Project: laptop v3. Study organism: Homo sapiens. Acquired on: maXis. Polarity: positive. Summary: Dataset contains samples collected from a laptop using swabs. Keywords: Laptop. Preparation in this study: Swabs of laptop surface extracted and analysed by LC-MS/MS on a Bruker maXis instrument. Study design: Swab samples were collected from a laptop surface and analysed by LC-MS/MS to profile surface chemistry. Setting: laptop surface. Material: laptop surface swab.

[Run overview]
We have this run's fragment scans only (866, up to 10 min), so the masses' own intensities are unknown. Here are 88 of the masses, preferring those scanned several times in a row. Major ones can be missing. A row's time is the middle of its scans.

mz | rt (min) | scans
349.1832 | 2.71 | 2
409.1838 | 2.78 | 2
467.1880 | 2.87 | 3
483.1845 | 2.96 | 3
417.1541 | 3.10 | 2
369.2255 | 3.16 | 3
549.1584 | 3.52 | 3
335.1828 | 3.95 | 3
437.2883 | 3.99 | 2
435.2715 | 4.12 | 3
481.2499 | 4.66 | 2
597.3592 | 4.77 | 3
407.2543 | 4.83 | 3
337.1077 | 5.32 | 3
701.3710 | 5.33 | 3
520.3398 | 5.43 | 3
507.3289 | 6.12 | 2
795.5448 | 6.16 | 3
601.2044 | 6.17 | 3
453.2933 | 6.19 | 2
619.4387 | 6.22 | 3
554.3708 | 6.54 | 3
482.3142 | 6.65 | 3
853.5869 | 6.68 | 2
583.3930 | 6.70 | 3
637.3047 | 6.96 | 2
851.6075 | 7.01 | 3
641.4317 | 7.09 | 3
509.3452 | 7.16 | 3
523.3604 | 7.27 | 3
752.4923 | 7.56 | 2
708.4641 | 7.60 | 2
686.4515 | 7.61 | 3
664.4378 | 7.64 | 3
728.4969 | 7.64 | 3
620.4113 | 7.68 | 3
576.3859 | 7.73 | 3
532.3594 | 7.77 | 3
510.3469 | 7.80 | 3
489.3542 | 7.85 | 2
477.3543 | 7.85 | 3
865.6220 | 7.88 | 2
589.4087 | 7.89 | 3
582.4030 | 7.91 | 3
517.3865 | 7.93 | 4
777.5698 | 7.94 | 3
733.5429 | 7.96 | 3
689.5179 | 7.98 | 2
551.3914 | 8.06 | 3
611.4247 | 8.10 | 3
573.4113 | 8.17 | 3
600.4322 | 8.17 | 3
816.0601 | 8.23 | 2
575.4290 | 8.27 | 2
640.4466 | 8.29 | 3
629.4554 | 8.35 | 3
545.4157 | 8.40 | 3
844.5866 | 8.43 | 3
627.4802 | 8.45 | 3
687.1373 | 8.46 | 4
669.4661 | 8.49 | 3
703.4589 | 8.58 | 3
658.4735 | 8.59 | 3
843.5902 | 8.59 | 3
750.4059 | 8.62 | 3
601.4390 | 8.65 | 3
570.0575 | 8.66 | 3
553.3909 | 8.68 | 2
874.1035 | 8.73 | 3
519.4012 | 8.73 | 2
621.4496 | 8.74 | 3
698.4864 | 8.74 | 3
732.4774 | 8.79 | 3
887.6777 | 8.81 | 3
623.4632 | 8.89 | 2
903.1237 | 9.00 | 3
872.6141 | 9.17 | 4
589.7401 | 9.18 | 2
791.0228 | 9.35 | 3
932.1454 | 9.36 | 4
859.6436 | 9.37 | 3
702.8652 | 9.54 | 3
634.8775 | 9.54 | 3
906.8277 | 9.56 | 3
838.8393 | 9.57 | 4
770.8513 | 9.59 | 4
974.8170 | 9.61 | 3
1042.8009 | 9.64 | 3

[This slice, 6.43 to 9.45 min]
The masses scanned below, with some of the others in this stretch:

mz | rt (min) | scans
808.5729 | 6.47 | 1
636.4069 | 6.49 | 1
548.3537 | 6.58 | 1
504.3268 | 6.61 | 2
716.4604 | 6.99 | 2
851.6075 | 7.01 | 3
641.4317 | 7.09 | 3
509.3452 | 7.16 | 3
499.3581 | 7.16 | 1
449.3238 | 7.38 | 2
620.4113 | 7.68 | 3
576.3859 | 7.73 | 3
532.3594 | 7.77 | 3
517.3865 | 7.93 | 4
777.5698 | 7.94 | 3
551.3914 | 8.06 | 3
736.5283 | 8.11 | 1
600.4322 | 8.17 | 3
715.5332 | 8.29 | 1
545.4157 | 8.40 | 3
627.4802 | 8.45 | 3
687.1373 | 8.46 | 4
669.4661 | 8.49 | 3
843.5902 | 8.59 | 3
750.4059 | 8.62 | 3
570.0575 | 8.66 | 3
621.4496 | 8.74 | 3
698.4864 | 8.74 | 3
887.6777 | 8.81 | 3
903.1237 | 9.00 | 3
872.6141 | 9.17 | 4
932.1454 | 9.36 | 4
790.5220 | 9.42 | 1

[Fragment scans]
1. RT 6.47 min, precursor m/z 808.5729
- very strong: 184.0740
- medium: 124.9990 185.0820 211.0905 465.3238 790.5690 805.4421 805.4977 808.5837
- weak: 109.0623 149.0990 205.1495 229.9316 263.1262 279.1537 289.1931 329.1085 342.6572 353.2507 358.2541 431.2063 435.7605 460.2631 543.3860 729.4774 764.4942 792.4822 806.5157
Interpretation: Ion formula probably C42H83NO11P+.
Structure candidates for C42H82NO11P [M+H]+, most likely first:
- CCCCCCCCCCCCCCCC(=O)OCC(COP(=O)([O-])OCC[N+](C)(C)C)OC(=O)CCCCCCCC1OOC(CCCCCCCC)O1 (0.44)
- other (0.56)
Peak formulas, by exact mass:
- 543.3860 = C30H55O8+
- 358.2541 = C26H32N+
- 263.1262 = C15H19O4+
- 184.0740 = C5H15NO4P+
- 124.9990 = C2H6O4P+

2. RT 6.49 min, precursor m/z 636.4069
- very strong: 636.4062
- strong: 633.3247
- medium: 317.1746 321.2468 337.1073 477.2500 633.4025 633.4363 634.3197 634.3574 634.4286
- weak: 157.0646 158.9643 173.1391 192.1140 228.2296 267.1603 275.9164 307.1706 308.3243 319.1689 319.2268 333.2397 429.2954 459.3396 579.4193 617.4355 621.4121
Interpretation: Fragments with one fitting formula: 173.1391 C7H17N4O+.

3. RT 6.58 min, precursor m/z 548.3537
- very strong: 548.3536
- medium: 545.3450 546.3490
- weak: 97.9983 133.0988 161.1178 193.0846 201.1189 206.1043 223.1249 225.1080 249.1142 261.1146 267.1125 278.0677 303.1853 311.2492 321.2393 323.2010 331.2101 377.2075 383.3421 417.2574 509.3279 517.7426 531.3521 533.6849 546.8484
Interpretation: Fragments with one fitting formula: 161.1178 C8H17O3+.

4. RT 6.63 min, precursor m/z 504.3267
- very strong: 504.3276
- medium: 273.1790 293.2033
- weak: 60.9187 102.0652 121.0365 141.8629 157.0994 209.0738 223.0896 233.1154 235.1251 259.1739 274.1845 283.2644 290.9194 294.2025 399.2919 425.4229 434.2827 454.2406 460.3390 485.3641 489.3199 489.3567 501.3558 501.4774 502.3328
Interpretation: Precursor loses CO2 to 460.3390. Fragments with one fitting formula: 102.0652 C3H8N3O+.

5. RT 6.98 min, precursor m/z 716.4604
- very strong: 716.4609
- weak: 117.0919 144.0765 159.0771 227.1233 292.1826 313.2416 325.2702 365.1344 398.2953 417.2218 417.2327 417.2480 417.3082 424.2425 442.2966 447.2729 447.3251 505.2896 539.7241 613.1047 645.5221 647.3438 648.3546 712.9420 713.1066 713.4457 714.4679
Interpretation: Fragments with one fitting formula: 117.0919 C6H13O2+.

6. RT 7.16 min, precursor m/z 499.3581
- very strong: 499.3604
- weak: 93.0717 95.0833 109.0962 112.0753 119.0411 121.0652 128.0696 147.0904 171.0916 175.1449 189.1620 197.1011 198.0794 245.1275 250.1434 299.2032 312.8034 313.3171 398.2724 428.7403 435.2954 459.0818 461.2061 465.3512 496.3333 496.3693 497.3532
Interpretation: Fragments with one fitting formula: 171.0916 C11H11N2+, 121.0652 C8H9O+.

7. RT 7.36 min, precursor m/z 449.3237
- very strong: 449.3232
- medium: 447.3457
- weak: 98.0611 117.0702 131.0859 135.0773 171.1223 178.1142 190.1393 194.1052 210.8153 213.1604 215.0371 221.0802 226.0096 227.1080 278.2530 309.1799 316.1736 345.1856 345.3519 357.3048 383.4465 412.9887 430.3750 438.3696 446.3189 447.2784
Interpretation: Fragments with one fitting formula: 131.0859 C10H11+, 117.0702 C9H9+.

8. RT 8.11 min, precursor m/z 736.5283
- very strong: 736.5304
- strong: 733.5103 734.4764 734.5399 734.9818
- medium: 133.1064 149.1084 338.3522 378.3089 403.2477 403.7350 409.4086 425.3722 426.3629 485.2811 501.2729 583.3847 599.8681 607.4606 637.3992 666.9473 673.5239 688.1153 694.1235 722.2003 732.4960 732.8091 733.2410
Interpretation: Ion formula probably C40H75NNaO9+. Another ion of the same compound would help confirm this.

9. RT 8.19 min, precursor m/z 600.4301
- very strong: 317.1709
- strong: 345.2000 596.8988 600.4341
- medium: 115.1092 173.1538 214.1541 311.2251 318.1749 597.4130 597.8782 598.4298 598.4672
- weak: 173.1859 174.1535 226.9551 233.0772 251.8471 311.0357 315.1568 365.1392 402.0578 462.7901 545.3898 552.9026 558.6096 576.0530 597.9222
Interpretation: Ion formula probably C35H60NaO6+. What was isolated is the M+1 isotope of that ion.

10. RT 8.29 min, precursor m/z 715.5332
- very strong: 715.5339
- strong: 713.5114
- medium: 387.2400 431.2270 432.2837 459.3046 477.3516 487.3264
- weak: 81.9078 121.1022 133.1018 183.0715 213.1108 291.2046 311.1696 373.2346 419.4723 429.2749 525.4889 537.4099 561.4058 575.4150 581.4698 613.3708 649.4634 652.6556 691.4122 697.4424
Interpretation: Fragments with one fitting formula: 133.1018 C10H13+, 121.1022 C9H13+.

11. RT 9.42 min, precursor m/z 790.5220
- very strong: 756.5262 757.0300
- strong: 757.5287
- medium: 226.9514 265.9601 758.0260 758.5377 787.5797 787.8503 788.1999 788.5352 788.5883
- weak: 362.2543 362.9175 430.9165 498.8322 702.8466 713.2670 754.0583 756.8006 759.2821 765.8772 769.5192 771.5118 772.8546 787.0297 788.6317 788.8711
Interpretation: Ion formula probably C41H77NO11P+.

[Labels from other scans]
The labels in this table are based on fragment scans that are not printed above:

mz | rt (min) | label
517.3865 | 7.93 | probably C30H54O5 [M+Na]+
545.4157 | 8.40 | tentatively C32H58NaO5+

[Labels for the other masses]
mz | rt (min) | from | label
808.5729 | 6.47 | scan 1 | tentatively C42H83NO11P+
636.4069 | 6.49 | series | likely a PEG-type polymer or detergent, one of a series with steps of C2H4O
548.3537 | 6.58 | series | likely a PEG-type polymer or detergent, one of a series with steps of C2H4O
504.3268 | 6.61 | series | likely a PEG-type polymer or detergent, one of a series with steps of C2H4O
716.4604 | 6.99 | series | likely a PEG-type polymer or detergent, one of a series with steps of C2H4O
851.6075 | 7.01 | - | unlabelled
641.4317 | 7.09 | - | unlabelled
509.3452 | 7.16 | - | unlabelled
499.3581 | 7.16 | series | likely a PEG-type polymer or detergent, one of a series with steps of C2H4O
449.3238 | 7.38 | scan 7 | unlabelled
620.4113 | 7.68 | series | likely a PEG-type polymer or detergent, one of a series with steps of C2H4O
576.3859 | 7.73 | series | likely a PEG-type polymer or detergent, one of a series with steps of C2H4O
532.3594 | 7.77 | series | likely a PEG-type polymer or detergent, one of a series with steps of C2H4O
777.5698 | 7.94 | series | likely a PEG-type polymer or detergent, one of a series with steps of C2H4O
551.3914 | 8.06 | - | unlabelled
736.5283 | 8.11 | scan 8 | tentatively C40H75NNaO9+
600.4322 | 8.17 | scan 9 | perhaps an isotope peak of C35H60NaO6+
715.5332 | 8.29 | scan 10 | unlabelled
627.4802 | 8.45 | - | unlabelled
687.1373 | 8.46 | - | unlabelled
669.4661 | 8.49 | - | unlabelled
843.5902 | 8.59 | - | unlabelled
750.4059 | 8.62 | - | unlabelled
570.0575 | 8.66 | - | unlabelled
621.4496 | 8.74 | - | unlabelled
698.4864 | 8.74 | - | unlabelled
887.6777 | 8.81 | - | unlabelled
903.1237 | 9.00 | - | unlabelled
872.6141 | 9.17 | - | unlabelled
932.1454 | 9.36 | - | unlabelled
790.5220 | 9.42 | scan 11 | tentatively C41H77NO11P+